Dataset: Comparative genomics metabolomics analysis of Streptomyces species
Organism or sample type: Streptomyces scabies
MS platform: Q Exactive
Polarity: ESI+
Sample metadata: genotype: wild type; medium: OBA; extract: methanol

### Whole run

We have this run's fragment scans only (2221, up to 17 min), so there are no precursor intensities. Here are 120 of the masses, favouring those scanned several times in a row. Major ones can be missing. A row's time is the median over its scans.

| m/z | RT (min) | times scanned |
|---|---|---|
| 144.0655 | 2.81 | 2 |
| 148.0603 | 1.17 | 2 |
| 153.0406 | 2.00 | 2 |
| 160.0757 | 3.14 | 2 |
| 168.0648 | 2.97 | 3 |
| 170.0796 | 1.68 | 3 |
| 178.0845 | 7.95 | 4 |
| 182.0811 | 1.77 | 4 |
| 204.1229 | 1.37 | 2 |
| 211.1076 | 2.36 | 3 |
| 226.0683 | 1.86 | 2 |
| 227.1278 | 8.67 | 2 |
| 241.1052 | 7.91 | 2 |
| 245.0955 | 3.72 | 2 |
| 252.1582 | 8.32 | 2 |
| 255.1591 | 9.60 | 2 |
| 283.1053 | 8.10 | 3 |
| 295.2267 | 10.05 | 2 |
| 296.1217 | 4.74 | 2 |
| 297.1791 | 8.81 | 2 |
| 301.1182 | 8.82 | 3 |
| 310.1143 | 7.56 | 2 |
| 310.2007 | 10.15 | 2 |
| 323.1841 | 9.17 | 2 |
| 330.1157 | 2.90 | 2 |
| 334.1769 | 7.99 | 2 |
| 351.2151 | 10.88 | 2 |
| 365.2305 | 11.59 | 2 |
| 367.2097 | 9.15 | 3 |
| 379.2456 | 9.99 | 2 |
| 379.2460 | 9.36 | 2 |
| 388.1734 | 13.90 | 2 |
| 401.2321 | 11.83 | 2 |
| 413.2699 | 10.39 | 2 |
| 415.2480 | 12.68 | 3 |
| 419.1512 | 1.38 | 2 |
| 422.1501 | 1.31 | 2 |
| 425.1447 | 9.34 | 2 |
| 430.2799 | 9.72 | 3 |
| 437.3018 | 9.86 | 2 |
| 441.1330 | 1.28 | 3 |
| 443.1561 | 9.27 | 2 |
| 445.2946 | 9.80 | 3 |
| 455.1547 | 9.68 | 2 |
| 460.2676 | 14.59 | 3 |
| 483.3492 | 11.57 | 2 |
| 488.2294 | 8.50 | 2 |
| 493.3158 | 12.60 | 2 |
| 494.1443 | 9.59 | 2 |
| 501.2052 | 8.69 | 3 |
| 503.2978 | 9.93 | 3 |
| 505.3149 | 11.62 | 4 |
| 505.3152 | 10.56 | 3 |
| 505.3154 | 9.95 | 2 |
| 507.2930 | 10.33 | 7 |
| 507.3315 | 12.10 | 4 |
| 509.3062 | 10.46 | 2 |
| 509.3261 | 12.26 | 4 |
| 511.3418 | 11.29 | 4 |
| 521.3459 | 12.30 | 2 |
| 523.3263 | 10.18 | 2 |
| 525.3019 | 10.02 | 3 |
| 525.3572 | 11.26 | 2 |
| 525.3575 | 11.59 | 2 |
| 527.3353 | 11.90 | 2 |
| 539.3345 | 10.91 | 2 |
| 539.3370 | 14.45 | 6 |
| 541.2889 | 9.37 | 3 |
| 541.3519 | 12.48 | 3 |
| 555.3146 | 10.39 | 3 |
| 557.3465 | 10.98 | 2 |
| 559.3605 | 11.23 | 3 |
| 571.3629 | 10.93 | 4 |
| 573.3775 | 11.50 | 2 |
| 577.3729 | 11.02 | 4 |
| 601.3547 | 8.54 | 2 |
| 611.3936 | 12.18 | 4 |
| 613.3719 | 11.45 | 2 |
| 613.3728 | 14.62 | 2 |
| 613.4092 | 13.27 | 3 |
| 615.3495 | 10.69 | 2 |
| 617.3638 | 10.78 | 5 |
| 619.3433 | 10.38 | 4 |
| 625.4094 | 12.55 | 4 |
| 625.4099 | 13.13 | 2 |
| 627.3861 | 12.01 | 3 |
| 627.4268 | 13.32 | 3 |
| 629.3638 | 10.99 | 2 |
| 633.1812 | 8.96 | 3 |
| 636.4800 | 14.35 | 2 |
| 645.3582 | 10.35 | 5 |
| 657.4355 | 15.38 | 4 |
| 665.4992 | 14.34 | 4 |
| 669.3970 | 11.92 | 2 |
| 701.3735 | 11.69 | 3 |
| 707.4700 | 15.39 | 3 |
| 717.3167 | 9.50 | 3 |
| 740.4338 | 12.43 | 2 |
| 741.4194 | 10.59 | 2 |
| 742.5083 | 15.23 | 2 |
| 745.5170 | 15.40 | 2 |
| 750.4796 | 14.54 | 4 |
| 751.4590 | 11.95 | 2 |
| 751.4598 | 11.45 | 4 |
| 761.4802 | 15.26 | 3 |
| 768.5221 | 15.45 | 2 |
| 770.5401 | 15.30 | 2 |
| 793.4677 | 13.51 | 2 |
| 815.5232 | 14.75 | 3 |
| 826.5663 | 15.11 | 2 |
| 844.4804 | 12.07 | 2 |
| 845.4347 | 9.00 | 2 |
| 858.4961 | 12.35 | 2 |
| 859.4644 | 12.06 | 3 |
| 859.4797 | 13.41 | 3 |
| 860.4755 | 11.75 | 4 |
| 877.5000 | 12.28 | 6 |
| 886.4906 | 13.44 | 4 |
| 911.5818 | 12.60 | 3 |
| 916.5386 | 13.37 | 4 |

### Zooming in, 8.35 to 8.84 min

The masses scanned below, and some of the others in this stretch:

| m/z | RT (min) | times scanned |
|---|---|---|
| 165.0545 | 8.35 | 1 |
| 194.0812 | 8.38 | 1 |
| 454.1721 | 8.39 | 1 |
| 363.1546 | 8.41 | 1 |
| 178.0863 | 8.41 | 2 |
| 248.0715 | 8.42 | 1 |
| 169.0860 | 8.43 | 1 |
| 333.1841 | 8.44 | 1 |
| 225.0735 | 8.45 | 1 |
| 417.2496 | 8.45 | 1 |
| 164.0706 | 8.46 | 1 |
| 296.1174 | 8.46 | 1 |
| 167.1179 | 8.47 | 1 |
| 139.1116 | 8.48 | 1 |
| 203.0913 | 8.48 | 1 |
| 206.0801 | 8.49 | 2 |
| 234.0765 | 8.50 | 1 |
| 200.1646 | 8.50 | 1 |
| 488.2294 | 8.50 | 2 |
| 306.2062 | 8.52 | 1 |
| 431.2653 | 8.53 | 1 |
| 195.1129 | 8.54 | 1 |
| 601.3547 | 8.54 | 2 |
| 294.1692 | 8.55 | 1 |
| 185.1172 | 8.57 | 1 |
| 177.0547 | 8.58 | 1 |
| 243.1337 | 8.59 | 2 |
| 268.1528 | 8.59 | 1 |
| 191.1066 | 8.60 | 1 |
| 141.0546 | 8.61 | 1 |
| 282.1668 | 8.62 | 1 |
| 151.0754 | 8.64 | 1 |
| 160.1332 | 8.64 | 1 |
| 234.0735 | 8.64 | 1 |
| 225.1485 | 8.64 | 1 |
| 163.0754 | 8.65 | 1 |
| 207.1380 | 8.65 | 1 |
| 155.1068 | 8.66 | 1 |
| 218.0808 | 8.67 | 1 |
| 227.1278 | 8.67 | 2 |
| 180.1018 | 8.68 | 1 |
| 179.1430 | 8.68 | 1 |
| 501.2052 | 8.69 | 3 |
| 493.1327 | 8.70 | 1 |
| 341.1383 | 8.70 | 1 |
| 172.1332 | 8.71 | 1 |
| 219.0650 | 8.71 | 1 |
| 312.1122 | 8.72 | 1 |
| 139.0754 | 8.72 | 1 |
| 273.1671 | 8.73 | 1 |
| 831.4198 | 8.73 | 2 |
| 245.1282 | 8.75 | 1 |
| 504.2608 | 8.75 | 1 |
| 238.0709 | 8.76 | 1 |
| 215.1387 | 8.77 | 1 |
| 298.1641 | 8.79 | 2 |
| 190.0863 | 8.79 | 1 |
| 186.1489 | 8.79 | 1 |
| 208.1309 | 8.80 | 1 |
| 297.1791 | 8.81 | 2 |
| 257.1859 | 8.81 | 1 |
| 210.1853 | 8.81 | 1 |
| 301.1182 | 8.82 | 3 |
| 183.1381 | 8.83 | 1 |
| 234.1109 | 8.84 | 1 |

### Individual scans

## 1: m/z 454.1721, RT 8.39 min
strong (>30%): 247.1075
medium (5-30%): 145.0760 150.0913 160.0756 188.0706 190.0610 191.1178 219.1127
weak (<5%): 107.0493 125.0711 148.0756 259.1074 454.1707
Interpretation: Formula candidates: C22H24N5O6+ 0.62. The first would be C22H23N5O6 as [M+H]+. Under C22H24N5O6+: fragments: 259.1074 C14H15N2O3+, 247.1075 C13H15N2O3+, 219.1127 C12H15N2O2+, 191.1178 C11H15N2O+, 190.0610 C9H8N3O2+, 188.0706 C11H10NO2+, 160.0756 C10H10NO+, 150.0913 C9H12NO+, 145.0760 C9H9N2+.

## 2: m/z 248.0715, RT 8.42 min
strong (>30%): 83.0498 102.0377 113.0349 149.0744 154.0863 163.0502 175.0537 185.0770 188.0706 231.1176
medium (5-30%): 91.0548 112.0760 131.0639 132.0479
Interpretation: Tentative composition C11H15NNaO2S+. This ion alone may not settle the call.

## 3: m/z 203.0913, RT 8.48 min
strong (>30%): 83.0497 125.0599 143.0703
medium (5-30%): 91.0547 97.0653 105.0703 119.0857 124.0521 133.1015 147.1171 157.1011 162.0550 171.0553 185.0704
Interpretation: Precursor loses C2H4O2 to 143.0703. Formula candidates: C9H15O5+ 0.78. The first would be C9H14O5 as [M+H]+. Under C9H15O5+: fragment formulas: 143.0703 C7H11O3+, 125.0599 C7H9O2+, 105.0703 C8H9+, 97.0653 C6H9O+, 91.0547 C7H7+, 83.0497 C5H7O+.

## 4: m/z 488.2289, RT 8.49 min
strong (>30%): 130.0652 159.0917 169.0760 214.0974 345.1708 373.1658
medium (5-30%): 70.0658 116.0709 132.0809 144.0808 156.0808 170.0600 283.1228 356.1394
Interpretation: [M+H]+ of C27H29N5O4; a weak lead is NC(Cc1c[nH]c2ccccc12)C(=O)NC(Cc1c[nH]c2ccccc12)C(=O)N1CCCC1C(=O)O or something close to it. (p = 0.52).
Annotated peaks: 70.0658 C4H8N+ | 116.0709 C5H10NO2+ | 130.0652 C9H8N+ | 132.0809 C9H10N+ | 144.0808 C10H10N+ | 156.0808 C11H10N+ | 159.0917 C10H11N2+ | 169.0760 C11H9N2+ | 170.0600 C11H8NO+ | 214.0974 C12H12N3O+ | 283.1228 C20H15N2+ | 345.1708 C21H21N4O+ | 356.1394 C22H18N3O2+ | 373.1658 C22H21N4O2+

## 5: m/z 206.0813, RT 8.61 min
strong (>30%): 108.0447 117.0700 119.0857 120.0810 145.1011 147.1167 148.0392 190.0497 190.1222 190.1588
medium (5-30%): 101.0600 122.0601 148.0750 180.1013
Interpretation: Tentative composition C11H12NO3+. This scan alone may not settle the call. (p = 0.85).
Annotated peaks: 101.0600 C5H9O2+ | 108.0447 C6H6NO+ loss of C5H6O2 | 117.0700 C9H9+ loss of C2H3NO3 | 119.0857 C9H11+ loss of C2HNO3 | 120.0810 C8H10N+ loss of C3H2O3 | 122.0601 C7H8NO+ loss of C4H4O2 | 148.0392 C8H6NO2+ loss of C3H6O | 148.0750 C9H10NO+ loss of C2H2O2 | 190.0497 C10H8NO3+ loss of CH4

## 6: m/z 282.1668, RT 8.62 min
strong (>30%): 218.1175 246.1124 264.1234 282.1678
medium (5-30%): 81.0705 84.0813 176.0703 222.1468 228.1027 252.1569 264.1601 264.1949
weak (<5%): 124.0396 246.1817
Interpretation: Precursor loses CH2O to 252.1569, C2H4O2 to 222.1468. Low-mass fragments fit 84.0813 C5H10N+.

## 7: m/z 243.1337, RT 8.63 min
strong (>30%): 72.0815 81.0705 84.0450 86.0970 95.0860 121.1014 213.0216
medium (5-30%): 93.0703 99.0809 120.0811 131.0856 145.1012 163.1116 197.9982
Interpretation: Ion C11H19N2O4+, likely [M+H]+ of C11H18N2O4; structure open. This scan alone may not settle the call. (p = 0.86).
Possible structures for C11H18N2O4 [M+H]+ (probability): PyroglutamylIsoleucine, CCC(C)C(NC(=O)C1CCC(=O)N1)C(=O)O: 4% | CC(C)CC1NC(=O)C(CCC(=O)O)NC1=O: 3% | Pyroglutamylleucine, CC(C)CC(NC(=O)C1CCC(=O)N1)C(=O)O: 3% | none of these: 90%
Annotated peaks: 72.0815 C4H10N+ | 81.0705 C6H9+ | 84.0450 C4H6NO+ | 86.0970 C5H12N+ | 93.0703 C7H9+ | 95.0860 C7H11+ | 99.0809 C6H11O+ | 120.0811 C8H10N+ | 121.1014 C9H13+ | 131.0856 C10H11+

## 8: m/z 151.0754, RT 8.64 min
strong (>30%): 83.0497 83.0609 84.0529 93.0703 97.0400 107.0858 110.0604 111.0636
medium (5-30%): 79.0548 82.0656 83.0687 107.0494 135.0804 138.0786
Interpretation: Tentative composition C9H11O2+.

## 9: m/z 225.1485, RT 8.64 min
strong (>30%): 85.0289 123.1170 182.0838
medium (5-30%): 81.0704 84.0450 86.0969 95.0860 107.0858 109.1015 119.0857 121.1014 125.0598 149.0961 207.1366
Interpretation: Low-mass fragments fit 149.0961 C10H13O+, 125.0598 C7H9O2+, 123.1170 C9H15+, 121.1014 C9H13+, 119.0857 C9H11+, 109.1015 C8H13+, 107.0858 C8H11+, 95.0860 C7H11+, 86.0969 C5H12N+, 85.0289 C4H5O2+, 81.0704 C6H9+. Often a marker: 86.0969 (leucine or isoleucine immonium); isomers are possible.

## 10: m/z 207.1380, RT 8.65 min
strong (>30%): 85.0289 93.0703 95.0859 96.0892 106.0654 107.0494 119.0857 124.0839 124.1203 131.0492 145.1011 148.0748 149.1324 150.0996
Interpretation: Ion C13H19O2+, likely [M+H]+ of C13H18O2; structure open. (p = 0.71).
Possible structures for C13H18O2 [M+H]+ (probability): Benzyl hexanoate, CCCCCC(=O)OCc1ccccc1: 25% | 4-(4-hydroxy-2,6,6-trimethylcyclohexen-1-yl)but-3-yn-2-one, CC(=O)C#CC1=C(C)CC(O)CC1(C)C: 6% | none of these: 69%
Annotated peaks: 85.0289 C4H5O2+ | 93.0703 C7H9+ | 95.0859 C7H11+ | 107.0494 C7H7O+ | 119.0857 C9H11+ loss of C4H8O2 | 145.1011 C11H13+ loss of C2H6O2 | 149.1324 C11H17+ loss of C2H2O2

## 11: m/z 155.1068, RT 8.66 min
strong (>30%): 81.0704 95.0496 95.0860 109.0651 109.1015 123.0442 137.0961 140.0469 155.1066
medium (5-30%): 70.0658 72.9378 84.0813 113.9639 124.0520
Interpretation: Precursor loses H2O to 137.0961, CH2O2 to 109.1015, C2H6O to 109.0651, C2H4O2 to 95.0860. Low-mass fragments fit 137.0961 C9H13O+, 109.1015 C8H13+, 109.0651 C7H9O+, 95.0860 C7H11+, 95.0496 C6H7O+, 84.0813 C5H10N+, 81.0704 C6H9+. Often a marker: 84.0813 (lysine or pipecolate immonium); isomers are possible.

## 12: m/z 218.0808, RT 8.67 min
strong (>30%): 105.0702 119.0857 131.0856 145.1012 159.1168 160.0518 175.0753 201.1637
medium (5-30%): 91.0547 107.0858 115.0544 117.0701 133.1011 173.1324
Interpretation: Tentative composition C12H12NO3+. This ion alone may not settle the call.

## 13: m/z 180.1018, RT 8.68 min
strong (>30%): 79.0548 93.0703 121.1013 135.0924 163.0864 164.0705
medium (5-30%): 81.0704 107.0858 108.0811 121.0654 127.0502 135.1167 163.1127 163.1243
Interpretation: Ion C10H14NO2+, likely [M+H]+ of C10H13NO2; structure open. (p = 0.84).
Annotated peaks: 79.0548 C6H7+ | 81.0704 C6H9+ loss of C4H5NO2 | 93.0703 C7H9+ loss of C3H5NO2 | 107.0858 C8H11+ loss of C2H3NO2 | 108.0811 C7H10N+ loss of C3H4O2 | 121.0654 C8H9O+ loss of C2H5NO | 121.1013 C9H13+ loss of CHNO2 | 164.0705 C9H10NO2+ loss of CH4

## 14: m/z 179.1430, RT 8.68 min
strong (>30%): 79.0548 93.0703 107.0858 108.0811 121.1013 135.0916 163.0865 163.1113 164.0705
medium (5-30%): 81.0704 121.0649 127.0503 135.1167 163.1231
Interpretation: Tentative composition C12H19O+. This ion alone may not settle the call. (p = 0.62).
Annotated peaks: 79.0548 C6H7+ | 81.0704 C6H9+ loss of C6H10O | 93.0703 C7H9+ loss of C5H10O | 107.0858 C8H11+ loss of C4H8O | 121.0649 C8H9O+ loss of C4H10 | 121.1013 C9H13+ loss of C3H6O | 135.1167 C10H15+ loss of C2H4O | 163.1113 C11H15O+ loss of CH4

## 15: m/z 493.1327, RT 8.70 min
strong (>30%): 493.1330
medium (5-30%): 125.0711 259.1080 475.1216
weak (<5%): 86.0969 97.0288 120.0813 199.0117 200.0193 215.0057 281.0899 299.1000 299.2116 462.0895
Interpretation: Low-mass fragments fit 125.0711 C6H9N2O+, 120.0813 C8H10N+, 97.0288 C5H5O2+, 86.0969 C5H12N+.

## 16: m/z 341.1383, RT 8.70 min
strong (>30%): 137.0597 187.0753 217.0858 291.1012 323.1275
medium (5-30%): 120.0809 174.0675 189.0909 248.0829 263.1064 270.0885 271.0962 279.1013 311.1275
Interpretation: Precursor ion composition C20H21O5+; no structure assigned.
Annotated peaks: 137.0597 C8H9O2+ | 174.0675 C11H10O2+• | 187.0753 C12H11O2+ | 189.0909 C12H13O2+ | 217.0858 C13H13O3+ | 248.0829 C17H12O2+• | 263.1064 C18H15O2+ loss of C2H6O3 | 270.0885 C16H14O4+• | 271.0962 C16H15O4+ loss of C4H6O | 279.1013 C18H15O3+ loss of C2H6O2 | 291.1012 C19H15O3+ | 311.1275 C19H19O4+ loss of CH2O | 323.1275 C20H19O4+ loss of H2O

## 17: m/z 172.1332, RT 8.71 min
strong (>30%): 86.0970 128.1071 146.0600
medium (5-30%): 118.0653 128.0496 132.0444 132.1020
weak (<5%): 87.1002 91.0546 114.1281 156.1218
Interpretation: The ion is C9H18NO2+. (p = 0.96).
Annotated peaks: 86.0970 C5H12N+ loss of C4H6O2 | 128.1071 C7H14NO+ loss of C2H4O | 132.1020 C6H14NO2+ loss of C3H4

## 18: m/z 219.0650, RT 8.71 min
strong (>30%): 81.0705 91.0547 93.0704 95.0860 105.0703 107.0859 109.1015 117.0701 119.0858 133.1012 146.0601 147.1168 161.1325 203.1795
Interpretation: Tentative composition C12H11O4+.

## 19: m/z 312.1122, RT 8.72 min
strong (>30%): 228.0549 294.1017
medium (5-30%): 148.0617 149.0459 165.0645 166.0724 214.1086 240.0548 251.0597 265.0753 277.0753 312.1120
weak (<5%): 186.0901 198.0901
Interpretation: Ion C12H18N5O3S+, likely [M+H]+ of C12H17N5O3S; structure open. (p = 0.79).
Annotated peaks: 148.0617 C6H6N5+ | 149.0459 C6H5N4O+ | 166.0724 C6H8N5O+ | 214.1086 C11H12N5+ | 228.0549 C7H10N5O2S+ loss of C5H8O | 240.0548 C8H10N5O2S+ loss of C4H8O | 251.0597 C10H11N4O2S+ loss of C2H7NO | 265.0753 C11H13N4O2S+ loss of CH5NO | 277.0753 C12H13N4O2S+ loss of H2O + NH3 | 294.1017 C12H16N5O2S+ loss of H2O | 312.1120 precursor

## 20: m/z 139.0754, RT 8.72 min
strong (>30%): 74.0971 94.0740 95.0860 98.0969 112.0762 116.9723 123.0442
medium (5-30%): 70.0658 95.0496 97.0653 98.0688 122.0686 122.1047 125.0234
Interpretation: Precursor loses C2H2O to 97.0653, CO2 to 95.0860. Low-mass fragments fit 123.0442 C7H7O2+, 97.0653 C6H9O+, 95.0860 C7H11+, 95.0496 C6H7O+.

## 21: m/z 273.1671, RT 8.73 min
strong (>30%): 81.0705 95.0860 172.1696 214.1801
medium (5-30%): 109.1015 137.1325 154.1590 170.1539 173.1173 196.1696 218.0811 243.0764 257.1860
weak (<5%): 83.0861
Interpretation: Tentative composition C12H26NaO5+. This ion alone may not settle the call. Some main peaks are unassigned, so the spectrum may be mixed.

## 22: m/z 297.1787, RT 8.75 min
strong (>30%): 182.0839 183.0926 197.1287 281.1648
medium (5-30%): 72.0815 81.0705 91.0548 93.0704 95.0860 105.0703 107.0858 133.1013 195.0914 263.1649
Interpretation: Tentative composition C13H26N2NaO4+. This ion alone may not settle the call. (p = 0.69).
Annotated peaks: 72.0815 C4H10N+ | 81.0705 C6H9+ | 91.0548 C7H7+ | 93.0704 C7H9+ | 95.0860 C7H11+ | 105.0703 C8H9+ | 107.0858 C8H11+ | 133.1013 C10H13+ | 197.1287 C10H17N2O2+

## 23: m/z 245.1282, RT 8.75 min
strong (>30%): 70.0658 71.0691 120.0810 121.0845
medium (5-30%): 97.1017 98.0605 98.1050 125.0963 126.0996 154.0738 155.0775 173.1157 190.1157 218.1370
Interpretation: [M+H]+ of C14H16N2O2; probably cyclo(L-Phe-D-Pro), O=C1NC(Cc2ccccc2)C(=O)N2CCCC12 or a near isomer. Some main peaks are unassigned, so the spectrum may be mixed.

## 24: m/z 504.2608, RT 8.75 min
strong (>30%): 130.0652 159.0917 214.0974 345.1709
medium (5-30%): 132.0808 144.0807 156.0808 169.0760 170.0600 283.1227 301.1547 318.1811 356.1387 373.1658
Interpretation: [M+H]+ of C28H33N5O4; a weak lead is CC(C)CC(NC(=O)C(Cc1c[nH]c2ccccc12)NC(=O)C(N)Cc1c[nH]c2ccccc12)C(=O)O or something close to it. (p = 0.52). Class: Polypeptides.
Possible structures for C28H33N5O4 [M+H]+ (probability): CC(C)CC(NC(=O)C(Cc1c[nH]c2ccccc12)NC(=O)C(N)Cc1c[nH]c2ccccc12)C(=O)O: 32% | CCC(C)C(NC(=O)C(Cc1c[nH]c2ccccc12)NC(=O)C(N)Cc1c[nH]c2ccccc12)C(=O)O: 15% | none of these: 53%
Annotated peaks: 130.0652 C9H8N+ | 132.0808 C9H10N+ | 144.0807 C10H10N+ | 156.0808 C11H10N+ | 159.0917 C10H11N2+ | 169.0760 C11H9N2+ | 170.0600 C11H8NO+ | 214.0974 C12H12N3O+ | 283.1227 C20H15N2+ | 301.1547 C17H21N2O3+ | 318.1811 C17H24N3O3+ | 345.1709 C21H21N4O+ | 373.1658 C22H21N4O2+

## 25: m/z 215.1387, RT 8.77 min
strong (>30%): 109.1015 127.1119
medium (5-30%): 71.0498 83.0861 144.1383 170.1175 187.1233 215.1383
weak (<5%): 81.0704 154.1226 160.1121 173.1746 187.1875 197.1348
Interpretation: Ion C10H19N2O3+, likely [M+H]+ of C10H18N2O3; structure open. (p = 0.85).
Annotated peaks: 71.0498 C4H7O+ | 81.0704 C6H9+ | 83.0861 C6H11+ | 109.1015 C8H13+ | 127.1119 C8H15O+ loss of C2H4N2O2 | 144.1383 C8H18NO+ loss of C2HNO2 | 170.1175 C9H16NO2+ loss of CH3NO | 215.1383 precursor

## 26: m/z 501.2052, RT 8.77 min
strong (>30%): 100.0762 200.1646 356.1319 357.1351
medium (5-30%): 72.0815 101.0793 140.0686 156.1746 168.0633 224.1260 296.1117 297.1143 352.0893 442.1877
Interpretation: Ion C20H34N2NaO11+, likely [M+Na]+ of C20H34N2O11; structure open. This scan alone may not settle the call. (p = 0.70).
Annotated peaks: 72.0815 C4H10N+ | 100.0762 C5H10NO+ | 140.0686 C5H11NNaO2+ | 156.1746 C10H22N+ | 168.0633 C6H11NNaO3+ | 200.1646 C11H22NO2+ | 224.1260 C10H19NNaO3+ | 296.1117 C12H19NNaO6+ | 356.1319 C14H23NNaO8+

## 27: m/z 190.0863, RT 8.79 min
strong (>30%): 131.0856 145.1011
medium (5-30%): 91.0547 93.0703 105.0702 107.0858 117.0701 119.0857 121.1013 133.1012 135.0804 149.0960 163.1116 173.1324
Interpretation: Tentative composition C11H12NO2+. (p = 0.86).
Annotated peaks: 91.0547 C7H7+ loss of C4H5NO2 | 93.0703 C7H9+ loss of C4H3NO2 | 105.0702 C8H9+ loss of C3H3NO2 | 107.0858 C8H11+ loss of C3HNO2 | 117.0701 C9H9+ loss of C2H3NO2 | 119.0857 C9H11+ loss of C2HNO2 | 131.0856 C10H11+ loss of CHNO2 | 135.0804 C9H11O+ loss of C2HNO

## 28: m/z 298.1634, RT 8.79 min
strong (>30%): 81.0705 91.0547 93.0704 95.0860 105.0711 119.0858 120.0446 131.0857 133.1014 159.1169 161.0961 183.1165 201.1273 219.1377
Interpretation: Tentative composition C13H25NNaO5+. This ion alone may not settle the call. (p = 0.84).
Annotated peaks: 81.0705 C6H9+ | 91.0547 C7H7+ | 93.0704 C7H9+ | 95.0860 C7H11+ | 119.0858 C9H11+ | 120.0446 C7H6NO+ | 131.0857 C10H11+ | 133.1014 C10H13+ | 159.1169 C12H15+ | 161.0961 C11H13O+

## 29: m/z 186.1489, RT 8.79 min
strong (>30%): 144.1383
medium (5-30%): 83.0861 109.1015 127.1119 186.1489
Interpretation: The ion is C10H20NO2+. (p = 1.00).
Annotated peaks: 83.0861 C6H11+ | 109.1015 C8H13+ loss of C2H7NO2 | 127.1119 C8H15O+ loss of C2H5NO | 144.1383 C8H18NO+ loss of C2H2O | 186.1489 precursor

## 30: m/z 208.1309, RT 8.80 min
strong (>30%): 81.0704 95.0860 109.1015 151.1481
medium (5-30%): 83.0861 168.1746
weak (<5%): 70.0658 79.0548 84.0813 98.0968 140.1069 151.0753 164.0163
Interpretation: Ion C10H19NNaO2+, likely [M+Na]+ of C10H19NO2; structure open. This ion alone may not settle the call. (p = 0.90).
Annotated peaks: 81.0704 C6H9+ | 83.0861 C6H11+ | 95.0860 C7H11+ | 98.0968 C6H12N+ | 109.1015 C8H13+ loss of C2H6NNaO2

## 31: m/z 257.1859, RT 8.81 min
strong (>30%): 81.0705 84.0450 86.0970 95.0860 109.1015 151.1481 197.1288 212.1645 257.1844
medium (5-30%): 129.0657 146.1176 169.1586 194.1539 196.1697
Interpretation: Precursor loses CH3NO to 212.1645. Formula candidates: C13H25N2O3+ 0.83. The first would be C13H24N2O3 as [M+H]+. Under C13H25N2O3+: fragment formulas: 212.1645 C12H22NO2+, 197.1288 C10H17N2O2+, 196.1697 C12H22NO+, 194.1539 C12H20NO+, 169.1586 C11H21O+, 151.1481 C11H19+, 146.1176 C7H16NO2+, 129.0657 C5H9N2O2+, 109.1015 C8H13+, 95.0860 C7H11+, 86.0970 C5H12N+, 84.0450 C4H6NO+, 81.0705 C6H9+.

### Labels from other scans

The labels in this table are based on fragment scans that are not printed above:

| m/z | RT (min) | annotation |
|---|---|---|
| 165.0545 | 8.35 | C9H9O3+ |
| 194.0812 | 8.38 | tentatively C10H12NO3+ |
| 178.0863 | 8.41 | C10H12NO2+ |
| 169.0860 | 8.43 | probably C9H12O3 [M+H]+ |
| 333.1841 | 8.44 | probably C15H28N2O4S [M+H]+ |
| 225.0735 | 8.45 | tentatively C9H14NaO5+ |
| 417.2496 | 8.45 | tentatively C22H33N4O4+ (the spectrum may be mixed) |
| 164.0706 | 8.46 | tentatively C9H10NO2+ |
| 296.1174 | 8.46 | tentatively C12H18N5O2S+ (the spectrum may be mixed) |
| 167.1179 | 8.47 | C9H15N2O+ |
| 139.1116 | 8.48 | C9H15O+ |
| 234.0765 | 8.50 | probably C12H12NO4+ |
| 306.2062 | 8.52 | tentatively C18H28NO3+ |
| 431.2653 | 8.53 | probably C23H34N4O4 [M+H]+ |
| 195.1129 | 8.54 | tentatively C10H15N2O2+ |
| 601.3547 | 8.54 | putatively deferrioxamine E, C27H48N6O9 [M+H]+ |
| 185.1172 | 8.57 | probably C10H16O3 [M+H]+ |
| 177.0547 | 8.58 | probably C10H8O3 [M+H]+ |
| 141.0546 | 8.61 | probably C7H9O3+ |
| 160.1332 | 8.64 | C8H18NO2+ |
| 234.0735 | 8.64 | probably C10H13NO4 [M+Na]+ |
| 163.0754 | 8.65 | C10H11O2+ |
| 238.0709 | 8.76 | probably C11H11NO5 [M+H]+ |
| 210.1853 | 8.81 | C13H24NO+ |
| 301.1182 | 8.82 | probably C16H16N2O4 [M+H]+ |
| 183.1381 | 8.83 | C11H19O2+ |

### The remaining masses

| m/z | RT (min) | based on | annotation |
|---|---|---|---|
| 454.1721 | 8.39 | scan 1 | not assigned |
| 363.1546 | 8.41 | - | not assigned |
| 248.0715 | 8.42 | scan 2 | tentatively C11H15NNaO2S+ |
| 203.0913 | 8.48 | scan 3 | not assigned |
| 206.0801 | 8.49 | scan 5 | tentatively C11H12NO3+ |
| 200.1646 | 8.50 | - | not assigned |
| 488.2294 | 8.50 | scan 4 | tentatively NC(Cc1c[nH]c2ccccc12)C(=O)NC(Cc1c[nH]c2ccccc12)C(=O)N1CCCC1C(=O)O or an isomer, C27H29N5O4 [M+H]+ |
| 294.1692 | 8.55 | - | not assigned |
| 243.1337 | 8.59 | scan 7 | probably C11H18N2O4 [M+H]+ |
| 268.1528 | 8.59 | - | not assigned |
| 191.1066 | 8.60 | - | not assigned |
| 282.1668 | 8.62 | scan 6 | not assigned |
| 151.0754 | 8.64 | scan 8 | tentatively C9H11O2+ |
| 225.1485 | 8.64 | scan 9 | not assigned |
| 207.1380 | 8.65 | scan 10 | probably C13H18O2 [M+H]+ |
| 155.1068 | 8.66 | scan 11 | not assigned |
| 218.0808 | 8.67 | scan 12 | tentatively C12H12NO3+ |
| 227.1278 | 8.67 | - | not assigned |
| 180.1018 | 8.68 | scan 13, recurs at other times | probably C10H13NO2 [M+H]+ (perhaps background, or a peak's tail) |
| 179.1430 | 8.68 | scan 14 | tentatively C12H19O+ |
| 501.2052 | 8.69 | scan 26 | probably C20H34N2O11 [M+Na]+ |
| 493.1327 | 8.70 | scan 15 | not assigned |
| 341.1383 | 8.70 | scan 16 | C20H21O5+ |
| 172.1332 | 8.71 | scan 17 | C9H18NO2+ |
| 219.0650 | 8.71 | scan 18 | tentatively C12H11O4+ |
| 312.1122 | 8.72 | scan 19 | probably C12H17N5O3S [M+H]+ |
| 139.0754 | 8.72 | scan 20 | not assigned |
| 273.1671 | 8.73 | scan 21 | tentatively C12H26NaO5+ (the spectrum may be mixed) |
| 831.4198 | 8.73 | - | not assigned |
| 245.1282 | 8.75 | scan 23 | likely cyclo(L-Phe-D-Pro) or an isomer, C14H16N2O2 [M+H]+ (the spectrum may be mixed) |
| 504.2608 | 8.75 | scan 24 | tentatively CC(C)CC(NC(=O)C(Cc1c[nH]c2ccccc12)NC(=O)C(N)Cc1c[nH]c2ccccc12)C(=O)O or an isomer, C28H33N5O4 [M+H]+ |
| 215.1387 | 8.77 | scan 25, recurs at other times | probably C10H18N2O3 [M+H]+ (perhaps background, or a peak's tail) |
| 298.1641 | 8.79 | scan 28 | tentatively C13H25NNaO5+ |
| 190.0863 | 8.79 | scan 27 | tentatively C11H12NO2+ |
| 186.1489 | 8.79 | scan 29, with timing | probably [M+H]+ of the molecule that gives 208.1309 (C10H19NO2) |
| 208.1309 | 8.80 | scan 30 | probably C10H19NO2 [M+Na]+ |
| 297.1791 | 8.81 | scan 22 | tentatively C13H26N2NaO4+ |
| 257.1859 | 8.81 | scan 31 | not assigned |
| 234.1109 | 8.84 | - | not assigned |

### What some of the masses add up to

- At 8.80 min, 2 masses probably come from one molecule, C10H19NO2: 208.1309 [M+Na]+ and 186.1489 [M+H]+.